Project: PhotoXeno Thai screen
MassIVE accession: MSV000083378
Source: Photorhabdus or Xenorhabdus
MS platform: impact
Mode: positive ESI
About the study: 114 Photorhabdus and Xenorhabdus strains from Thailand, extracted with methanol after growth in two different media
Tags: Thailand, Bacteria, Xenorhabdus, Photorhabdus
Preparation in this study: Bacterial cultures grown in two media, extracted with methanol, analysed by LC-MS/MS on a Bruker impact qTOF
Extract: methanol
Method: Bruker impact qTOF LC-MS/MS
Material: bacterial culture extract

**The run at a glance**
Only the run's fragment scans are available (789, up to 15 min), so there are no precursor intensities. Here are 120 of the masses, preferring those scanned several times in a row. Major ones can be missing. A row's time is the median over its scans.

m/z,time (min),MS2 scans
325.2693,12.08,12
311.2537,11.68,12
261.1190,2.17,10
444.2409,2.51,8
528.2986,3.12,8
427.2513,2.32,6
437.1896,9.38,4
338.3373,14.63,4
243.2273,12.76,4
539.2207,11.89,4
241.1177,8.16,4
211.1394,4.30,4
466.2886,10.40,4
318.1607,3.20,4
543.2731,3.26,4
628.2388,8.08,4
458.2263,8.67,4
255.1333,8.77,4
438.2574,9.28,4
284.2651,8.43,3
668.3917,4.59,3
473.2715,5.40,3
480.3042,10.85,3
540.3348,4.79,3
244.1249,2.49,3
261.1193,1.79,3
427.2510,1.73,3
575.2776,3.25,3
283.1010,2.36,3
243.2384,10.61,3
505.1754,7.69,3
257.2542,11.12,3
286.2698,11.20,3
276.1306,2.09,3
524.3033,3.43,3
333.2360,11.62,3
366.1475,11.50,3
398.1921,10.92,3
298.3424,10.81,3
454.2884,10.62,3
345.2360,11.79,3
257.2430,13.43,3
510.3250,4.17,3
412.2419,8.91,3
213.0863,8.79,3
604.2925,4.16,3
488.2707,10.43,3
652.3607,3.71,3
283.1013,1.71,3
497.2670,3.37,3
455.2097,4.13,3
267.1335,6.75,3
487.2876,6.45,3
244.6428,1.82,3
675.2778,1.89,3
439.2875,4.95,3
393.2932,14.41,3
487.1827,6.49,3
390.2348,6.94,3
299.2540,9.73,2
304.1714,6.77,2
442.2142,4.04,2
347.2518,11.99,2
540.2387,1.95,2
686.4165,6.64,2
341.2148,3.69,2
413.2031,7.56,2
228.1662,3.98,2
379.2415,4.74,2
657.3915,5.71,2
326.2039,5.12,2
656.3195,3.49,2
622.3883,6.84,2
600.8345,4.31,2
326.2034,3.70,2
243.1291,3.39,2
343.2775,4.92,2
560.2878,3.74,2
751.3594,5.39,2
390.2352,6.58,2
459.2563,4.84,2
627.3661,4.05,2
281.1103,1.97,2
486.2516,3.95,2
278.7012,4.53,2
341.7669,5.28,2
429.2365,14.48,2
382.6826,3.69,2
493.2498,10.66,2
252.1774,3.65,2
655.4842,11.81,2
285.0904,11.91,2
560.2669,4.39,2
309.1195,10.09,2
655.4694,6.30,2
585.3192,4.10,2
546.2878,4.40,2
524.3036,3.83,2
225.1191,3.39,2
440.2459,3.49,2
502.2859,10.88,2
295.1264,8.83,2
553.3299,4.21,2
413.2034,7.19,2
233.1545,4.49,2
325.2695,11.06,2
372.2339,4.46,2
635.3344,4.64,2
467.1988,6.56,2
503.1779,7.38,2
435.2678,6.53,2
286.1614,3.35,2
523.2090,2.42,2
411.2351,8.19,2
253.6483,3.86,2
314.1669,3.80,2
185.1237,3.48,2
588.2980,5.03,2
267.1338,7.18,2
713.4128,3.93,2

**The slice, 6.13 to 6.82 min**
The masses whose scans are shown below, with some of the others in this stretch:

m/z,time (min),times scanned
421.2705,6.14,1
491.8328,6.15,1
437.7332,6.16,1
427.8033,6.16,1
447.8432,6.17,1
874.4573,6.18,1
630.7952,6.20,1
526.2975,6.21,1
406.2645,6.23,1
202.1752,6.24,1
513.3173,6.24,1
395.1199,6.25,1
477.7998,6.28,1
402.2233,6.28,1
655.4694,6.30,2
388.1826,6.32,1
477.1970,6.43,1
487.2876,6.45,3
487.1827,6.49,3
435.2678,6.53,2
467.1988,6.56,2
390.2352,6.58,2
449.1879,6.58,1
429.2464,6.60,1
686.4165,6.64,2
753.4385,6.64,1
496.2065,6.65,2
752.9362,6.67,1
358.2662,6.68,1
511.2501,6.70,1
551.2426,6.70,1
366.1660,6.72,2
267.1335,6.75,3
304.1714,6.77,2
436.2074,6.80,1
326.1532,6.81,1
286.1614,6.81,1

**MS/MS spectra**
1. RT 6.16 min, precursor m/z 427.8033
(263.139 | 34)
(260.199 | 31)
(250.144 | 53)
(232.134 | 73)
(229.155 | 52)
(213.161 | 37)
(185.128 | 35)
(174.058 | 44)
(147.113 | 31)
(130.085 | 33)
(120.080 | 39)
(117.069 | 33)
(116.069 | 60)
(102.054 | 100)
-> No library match. No confident formula. Fragments with one fitting formula: 116.069 C5H10NO2+, 102.054 C4H8NO2+.

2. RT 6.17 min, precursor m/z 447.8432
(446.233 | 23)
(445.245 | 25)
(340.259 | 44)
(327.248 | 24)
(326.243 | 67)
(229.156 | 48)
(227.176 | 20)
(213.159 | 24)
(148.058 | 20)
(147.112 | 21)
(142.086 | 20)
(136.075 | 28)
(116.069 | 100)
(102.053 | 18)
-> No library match. No confident formula. Fragments with one fitting formula: 116.069 C5H10NO2+, 102.053 C4H8NO2+.

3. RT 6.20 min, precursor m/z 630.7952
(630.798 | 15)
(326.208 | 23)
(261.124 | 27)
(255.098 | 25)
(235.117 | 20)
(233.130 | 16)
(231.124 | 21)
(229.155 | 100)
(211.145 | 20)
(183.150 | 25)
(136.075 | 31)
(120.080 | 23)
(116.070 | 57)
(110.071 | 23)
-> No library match. No confident formula. Fragments with one fitting formula: 116.070 C5H10NO2+.

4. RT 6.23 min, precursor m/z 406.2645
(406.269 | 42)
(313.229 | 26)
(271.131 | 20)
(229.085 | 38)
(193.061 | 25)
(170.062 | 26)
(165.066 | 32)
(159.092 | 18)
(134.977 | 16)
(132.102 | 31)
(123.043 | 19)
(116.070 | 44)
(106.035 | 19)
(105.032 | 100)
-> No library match. No confident formula. Fragments with one fitting formula: 116.070 C5H10NO2+.

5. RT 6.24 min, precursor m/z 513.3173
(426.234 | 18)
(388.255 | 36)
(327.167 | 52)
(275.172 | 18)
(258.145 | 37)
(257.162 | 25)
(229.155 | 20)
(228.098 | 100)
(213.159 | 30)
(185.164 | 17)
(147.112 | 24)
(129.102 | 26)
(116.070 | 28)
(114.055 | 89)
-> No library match. No confident formula. Fragments with one fitting formula: 116.070 C5H10NO2+.

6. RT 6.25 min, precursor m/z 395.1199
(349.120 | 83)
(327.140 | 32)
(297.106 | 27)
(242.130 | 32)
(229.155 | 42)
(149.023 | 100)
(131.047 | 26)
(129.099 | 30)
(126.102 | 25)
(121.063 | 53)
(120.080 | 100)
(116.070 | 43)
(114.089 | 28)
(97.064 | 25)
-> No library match. Candidate ion formulas, none certain: C14H24N2O9P+ 0.25. Fragments with one fitting formula: 116.070 C5H10NO2+.

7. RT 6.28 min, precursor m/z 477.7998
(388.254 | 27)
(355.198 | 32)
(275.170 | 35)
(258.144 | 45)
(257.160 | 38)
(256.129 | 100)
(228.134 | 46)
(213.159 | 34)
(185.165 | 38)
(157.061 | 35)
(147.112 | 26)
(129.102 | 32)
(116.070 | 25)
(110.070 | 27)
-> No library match. No confident formula. Fragments with one fitting formula: 116.070 C5H10NO2+.

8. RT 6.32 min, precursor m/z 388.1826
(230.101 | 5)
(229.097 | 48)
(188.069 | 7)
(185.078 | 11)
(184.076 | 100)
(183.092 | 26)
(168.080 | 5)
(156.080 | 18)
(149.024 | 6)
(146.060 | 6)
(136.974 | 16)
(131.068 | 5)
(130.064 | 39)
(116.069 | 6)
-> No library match. Candidate ion formulas, none certain: C20H26N3O5+ 0.28. Fragments with one fitting formula: 116.069 C5H10NO2+.

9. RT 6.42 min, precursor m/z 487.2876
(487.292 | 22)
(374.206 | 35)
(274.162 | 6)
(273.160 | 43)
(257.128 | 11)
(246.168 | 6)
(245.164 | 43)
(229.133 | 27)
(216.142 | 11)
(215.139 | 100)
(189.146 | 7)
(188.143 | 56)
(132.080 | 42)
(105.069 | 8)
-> Likely formula C26H38N4O5 ([M+H]+, ion C26H39N4O5+). Confidence 0.77.
Peak formulas, by exact mass: 487.292 = C26H39N4O5+ precursor | 273.160 = C16H21N2O2+ | 257.128 = C15H17N2O2+ | 245.164 = C15H21N2O+ | 229.133 = C14H17N2O+ | 215.139 = C10H19N2O3+ | 188.143 = C13H18N+ | 132.080 = C9H10N+ | 105.069 = C8H9+

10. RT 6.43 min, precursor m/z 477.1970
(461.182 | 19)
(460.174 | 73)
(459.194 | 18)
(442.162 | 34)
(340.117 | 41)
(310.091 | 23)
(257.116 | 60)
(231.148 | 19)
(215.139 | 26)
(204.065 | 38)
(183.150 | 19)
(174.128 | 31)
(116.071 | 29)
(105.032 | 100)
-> Likely formula C27H28N2O6 ([M+H]+, ion C27H29N2O6+). Confidence 0.76.
Peak formulas, by exact mass: 460.174 = C27H26NO6+ | 459.194 = C27H27N2O5+ | 442.162 = C27H24NO5+ | 340.117 = C19H18NO5+ | 257.116 = C16H17O3+ | 231.148 = C14H19N2O+ | 215.139 = C10H19N2O3+ | 204.065 = C11H10NO3+ | 174.128 = C12H16N+ | 116.071 = C5H10NO2+ | 105.032 = C7H5O+

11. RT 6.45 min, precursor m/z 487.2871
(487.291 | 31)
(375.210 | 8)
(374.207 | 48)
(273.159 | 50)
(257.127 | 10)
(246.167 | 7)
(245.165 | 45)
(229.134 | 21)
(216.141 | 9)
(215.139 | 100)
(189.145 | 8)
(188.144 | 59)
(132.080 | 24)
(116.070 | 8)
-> Likely formula C26H38N4O5 ([M+H]+, ion C26H39N4O5+). Confidence 0.77.
Peak formulas, by exact mass: 487.291 = C26H39N4O5+ precursor | 273.159 = C16H21N2O2+ | 257.127 = C15H17N2O2+ | 245.165 = C15H21N2O+ | 229.134 = C14H17N2O+ | 215.139 = C10H19N2O3+ | 188.144 = C13H18N+ | 132.080 = C9H10N+ | 116.070 = C5H10NO2+

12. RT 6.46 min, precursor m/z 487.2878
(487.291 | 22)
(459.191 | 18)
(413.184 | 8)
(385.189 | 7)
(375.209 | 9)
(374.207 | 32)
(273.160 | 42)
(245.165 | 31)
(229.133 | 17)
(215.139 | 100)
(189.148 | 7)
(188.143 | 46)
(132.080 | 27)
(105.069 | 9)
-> Likely formula C26H38N4O5 ([M+H]+, ion C26H39N4O5+). Confidence 0.76.
Peak formulas, by exact mass: 487.291 = C26H39N4O5+ precursor | 385.189 = C20H25N4O4+ | 273.160 = C16H21N2O2+ | 245.165 = C15H21N2O+ | 229.133 = C14H17N2O+ | 215.139 = C10H19N2O3+ | 188.143 = C13H18N+ | 132.080 = C9H10N+ | 105.069 = C8H9+

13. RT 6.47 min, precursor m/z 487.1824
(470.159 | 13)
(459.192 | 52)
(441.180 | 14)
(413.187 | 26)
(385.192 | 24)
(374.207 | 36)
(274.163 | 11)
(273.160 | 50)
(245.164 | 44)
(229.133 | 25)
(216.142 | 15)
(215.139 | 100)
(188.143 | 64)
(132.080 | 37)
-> Tentative composition C28H27N2O6+. This spectrum alone may not be enough to confirm it. Confidence 0.52.
Peak formulas, by exact mass: 470.159 = C28H24NO6+ | 459.192 = C27H27N2O5+ | 441.180 = C27H25N2O4+ | 413.187 = C26H25N2O3+ | 385.192 = C25H25N2O2+ | 229.133 = C14H17N2O+ | 188.143 = C13H18N+ | 132.080 = C9H10N+

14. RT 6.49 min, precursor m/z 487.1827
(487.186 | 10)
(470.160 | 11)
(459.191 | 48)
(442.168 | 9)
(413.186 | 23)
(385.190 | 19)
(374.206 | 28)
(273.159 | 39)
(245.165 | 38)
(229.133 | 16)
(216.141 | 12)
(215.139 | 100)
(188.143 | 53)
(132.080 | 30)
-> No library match. Candidate ion formulas, none certain: C20H31N4O8S+ 0.37. Mass differences fit NH3 to 470.160, CO to 459.191, C2H2O3 to 413.186.

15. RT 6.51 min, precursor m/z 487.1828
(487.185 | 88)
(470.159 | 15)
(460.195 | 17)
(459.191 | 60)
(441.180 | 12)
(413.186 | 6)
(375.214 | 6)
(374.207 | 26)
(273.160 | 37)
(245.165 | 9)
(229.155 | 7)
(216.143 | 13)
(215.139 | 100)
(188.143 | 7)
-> Tentative composition C28H27N2O6+. This spectrum alone may not be enough to confirm it.

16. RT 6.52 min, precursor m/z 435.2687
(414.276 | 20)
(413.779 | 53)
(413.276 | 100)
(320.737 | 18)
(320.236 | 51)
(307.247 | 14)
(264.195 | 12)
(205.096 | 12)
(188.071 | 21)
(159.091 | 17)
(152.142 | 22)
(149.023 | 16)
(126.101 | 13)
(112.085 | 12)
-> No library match. No confident formula.

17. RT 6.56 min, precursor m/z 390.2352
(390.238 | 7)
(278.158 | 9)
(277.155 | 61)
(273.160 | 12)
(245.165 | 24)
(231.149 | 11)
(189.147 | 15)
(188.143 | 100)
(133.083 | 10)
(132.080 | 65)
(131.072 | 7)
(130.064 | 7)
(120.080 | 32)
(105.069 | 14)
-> Tentative composition C21H32N3O4+. Confidence 0.78.
Peak formulas, by exact mass: 390.238 = C21H32N3O4+ precursor | 273.160 = C16H21N2O2+ | 245.165 = C15H21N2O+ | 231.149 = C14H19N2O+ | 188.143 = C13H18N+ | 132.080 = C9H10N+ | 130.064 = C9H8N+ | 105.069 = C8H9+

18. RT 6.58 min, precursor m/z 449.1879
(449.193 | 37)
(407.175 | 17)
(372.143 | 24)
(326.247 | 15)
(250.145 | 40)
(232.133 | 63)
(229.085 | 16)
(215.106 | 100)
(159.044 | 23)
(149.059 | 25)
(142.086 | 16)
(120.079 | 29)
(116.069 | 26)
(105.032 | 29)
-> Tentative composition C22H29N2O8+. Confidence 0.58.
Chance of each structure for C22H28N2O8 [M+H]+: CC(=O)NC1CC(=O)OC1C(O)C(=O)NC(CC(C)C)C1Cc2cccc(O)c2C(=O)O1 0.21 | not listed 0.79
Peak formulas, by exact mass: 449.193 = C22H29N2O8+ precursor | 407.175 = C20H27N2O7+ | 372.143 = C20H22NO6+ | 232.133 = C14H18NO2+ | 229.085 = C14H13O3+ | 215.106 = C14H15O2+ | 159.044 = C10H7O2+ | 149.059 = C9H9O2+ | 142.086 = C7H12NO2+ | 116.069 = C5H10NO2+ | 105.032 = C7H5O+

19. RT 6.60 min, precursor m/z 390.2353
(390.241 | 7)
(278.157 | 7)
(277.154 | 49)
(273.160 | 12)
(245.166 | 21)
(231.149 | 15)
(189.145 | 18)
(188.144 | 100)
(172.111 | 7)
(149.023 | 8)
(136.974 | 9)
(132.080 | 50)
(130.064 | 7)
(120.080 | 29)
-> Tentative composition C21H32N3O4+. Confidence 0.78.
Peak formulas, by exact mass: 390.241 = C21H32N3O4+ precursor | 273.160 = C16H21N2O2+ | 245.166 = C15H21N2O+ | 231.149 = C14H19N2O+ | 188.144 = C13H18N+ | 172.111 = C12H14N+ | 149.023 = C8H5O3+ | 132.080 = C9H10N+ | 130.064 = C9H8N+

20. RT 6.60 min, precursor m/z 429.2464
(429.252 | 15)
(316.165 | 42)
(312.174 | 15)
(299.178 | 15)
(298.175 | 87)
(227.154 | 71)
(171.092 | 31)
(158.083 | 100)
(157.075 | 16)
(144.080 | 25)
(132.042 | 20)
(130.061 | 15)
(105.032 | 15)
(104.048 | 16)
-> Likely formula C23H32N4O4 ([M+H]+, ion C23H33N4O4+). This scan alone may not settle the call. Confidence 0.77.
Peak formulas, by exact mass: 429.252 = C23H33N4O4+ precursor | 227.154 = C15H19N2+ | 171.092 = C11H11N2+ | 157.075 = C10H9N2+ | 144.080 = C10H10N+ | 130.061 = C4H8N3O2+ | 104.048 = C7H6N+

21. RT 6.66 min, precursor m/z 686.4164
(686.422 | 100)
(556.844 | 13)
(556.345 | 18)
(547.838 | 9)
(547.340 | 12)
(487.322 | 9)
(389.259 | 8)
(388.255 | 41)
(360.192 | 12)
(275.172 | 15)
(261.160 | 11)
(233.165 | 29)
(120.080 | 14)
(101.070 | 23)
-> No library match. No confident formula. Fragments with one fitting formula: 101.070 C4H9N2O+.

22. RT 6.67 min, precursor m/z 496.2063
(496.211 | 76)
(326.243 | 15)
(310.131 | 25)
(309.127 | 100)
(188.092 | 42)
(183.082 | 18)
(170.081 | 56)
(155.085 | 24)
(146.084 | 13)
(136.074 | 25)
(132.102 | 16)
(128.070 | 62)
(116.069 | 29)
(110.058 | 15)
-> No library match. No confident formula. Fragments with one fitting formula: 116.069 C5H10NO2+.

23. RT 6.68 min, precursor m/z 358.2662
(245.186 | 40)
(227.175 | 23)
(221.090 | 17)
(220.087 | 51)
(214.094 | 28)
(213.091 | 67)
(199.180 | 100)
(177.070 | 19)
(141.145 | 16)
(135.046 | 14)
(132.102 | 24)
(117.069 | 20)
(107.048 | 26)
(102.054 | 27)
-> Likely formula C18H35N3O4 ([M+H]+, ion C18H36N3O4+). This scan alone may not settle the call. Confidence 0.89.
Chance of each structure for C18H35N3O4 [M+H]+: Leu-leu-leu, CC(C)CC(N)C(=O)NC(CC(C)C)C(=O)NC(CC(C)C)C(=O)O 0.14 | Ile-Ile-Ile, CCC(C)C(N)C(=O)NC(C(=O)NC(C(=O)O)C(C)CC)C(C)CC 0.03 | not listed 0.83
Peak formulas, by exact mass: 227.175 = C12H23N2O2+ | 199.180 = C11H23N2O+ | 177.070 = C14H9+ | 132.102 = C6H14NO2+ | 117.069 = C9H9+ | 107.048 = C7H7O+ | 102.054 = C4H8NO2+

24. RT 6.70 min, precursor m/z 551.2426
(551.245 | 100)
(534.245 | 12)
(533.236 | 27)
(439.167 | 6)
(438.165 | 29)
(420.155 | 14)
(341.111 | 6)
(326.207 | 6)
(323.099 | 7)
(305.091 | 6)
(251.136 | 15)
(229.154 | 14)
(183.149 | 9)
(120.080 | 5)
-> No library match. Candidate ion formulas, none certain: C23H39N2O13+ 0.36. Mass differences fit H2O to 533.236.

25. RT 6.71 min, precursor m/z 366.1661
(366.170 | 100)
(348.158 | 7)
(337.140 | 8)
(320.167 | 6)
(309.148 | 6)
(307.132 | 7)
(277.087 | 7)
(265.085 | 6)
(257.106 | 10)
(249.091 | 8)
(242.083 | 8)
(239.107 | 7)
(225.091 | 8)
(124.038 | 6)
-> Tentative composition C22H24NO4+. This scan alone may not settle the call. Confidence 0.74.
Peak formulas, by exact mass: 366.170 = C22H24NO4+ precursor | 348.158 = C22H22NO3+ | 337.140 = C21H21O4+ | 309.148 = C20H21O3+ | 307.132 = C20H19O3+ | 265.085 = C17H13O3+ | 249.091 = C17H13O2+ | 239.107 = C16H15O2+ | 225.091 = C15H13O2+ | 124.038 = C6H6NO2+

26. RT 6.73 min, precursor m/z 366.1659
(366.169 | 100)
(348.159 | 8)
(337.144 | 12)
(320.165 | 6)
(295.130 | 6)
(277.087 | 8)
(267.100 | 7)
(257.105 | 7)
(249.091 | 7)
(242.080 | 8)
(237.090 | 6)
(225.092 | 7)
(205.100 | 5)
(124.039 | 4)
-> Tentative composition C22H24NO4+. This scan alone may not settle the call. Confidence 0.76.
Peak formulas, by exact mass: 366.169 = C22H24NO4+ precursor | 348.159 = C22H22NO3+ | 337.144 = C21H21O4+ | 320.165 = C21H22NO2+ | 295.130 = C19H19O3+ | 267.100 = C17H15O3+ | 249.091 = C17H13O2+ | 242.080 = C14H12NO3+ | 237.090 = C16H13O2+ | 225.092 = C15H13O2+ | 205.100 = C16H13+ | 124.039 = C6H6NO2+

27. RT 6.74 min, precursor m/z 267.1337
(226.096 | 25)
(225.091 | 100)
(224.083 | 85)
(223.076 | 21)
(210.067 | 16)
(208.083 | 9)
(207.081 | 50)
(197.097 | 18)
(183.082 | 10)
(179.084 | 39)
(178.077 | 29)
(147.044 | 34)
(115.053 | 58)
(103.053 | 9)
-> Likely calcium adduct ion: CaC9H25NO5+. Confidence 0.60.

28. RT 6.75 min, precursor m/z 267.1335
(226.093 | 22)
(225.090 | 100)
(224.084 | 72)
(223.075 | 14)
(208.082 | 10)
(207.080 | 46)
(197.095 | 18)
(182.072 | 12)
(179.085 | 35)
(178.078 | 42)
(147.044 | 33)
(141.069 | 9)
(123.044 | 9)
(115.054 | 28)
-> Likely calcium adduct ion: CaC9H25NO5+. Confidence 0.60.

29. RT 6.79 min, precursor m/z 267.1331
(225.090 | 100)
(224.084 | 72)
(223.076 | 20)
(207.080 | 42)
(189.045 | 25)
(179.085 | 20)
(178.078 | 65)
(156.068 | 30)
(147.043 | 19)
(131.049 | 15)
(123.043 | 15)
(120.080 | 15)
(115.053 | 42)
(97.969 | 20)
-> Likely calcium adduct ion: CaC9H25NO5+. Confidence 0.60.

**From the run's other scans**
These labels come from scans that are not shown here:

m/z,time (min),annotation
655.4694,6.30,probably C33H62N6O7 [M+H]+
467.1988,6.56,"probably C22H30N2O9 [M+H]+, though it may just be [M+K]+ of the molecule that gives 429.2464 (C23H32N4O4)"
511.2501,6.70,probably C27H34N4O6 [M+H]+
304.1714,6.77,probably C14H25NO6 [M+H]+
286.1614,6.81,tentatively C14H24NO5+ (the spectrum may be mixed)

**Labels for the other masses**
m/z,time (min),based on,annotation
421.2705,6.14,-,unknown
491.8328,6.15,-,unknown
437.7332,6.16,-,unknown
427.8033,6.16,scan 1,unknown
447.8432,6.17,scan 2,unknown
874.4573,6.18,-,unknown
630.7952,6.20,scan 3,unknown
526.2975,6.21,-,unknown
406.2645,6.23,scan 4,unknown
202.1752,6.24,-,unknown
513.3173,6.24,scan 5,unknown
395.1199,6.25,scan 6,unknown
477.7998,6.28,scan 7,unknown
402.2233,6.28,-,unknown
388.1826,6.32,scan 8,unknown
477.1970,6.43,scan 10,probably C27H28N2O6 [M+H]+
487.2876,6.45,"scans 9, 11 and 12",probably C26H38N4O5 [M+H]+
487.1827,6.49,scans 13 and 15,tentatively C28H27N2O6+
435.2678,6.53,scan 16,unknown
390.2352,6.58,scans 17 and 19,tentatively C21H32N3O4+
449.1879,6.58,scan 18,tentatively C22H29N2O8+
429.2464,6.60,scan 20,probably C23H32N4O4 [M+H]+
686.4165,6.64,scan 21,unknown
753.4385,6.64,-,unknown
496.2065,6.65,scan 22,unknown
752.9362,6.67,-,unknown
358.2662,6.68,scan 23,probably C18H35N3O4 [M+H]+
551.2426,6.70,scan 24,unknown
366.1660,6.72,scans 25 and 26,tentatively C22H24NO4+
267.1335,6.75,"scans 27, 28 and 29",probably a calcium adduct ion
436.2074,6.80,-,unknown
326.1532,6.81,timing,probably [M+Na]+ of the molecule that gives 304.1714 (C14H25NO6)

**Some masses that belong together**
- At 6.77 min, 2 masses probably come from one molecule, C14H25NO6: 304.1714 [M+H]+ and 326.1532 [M+Na]+.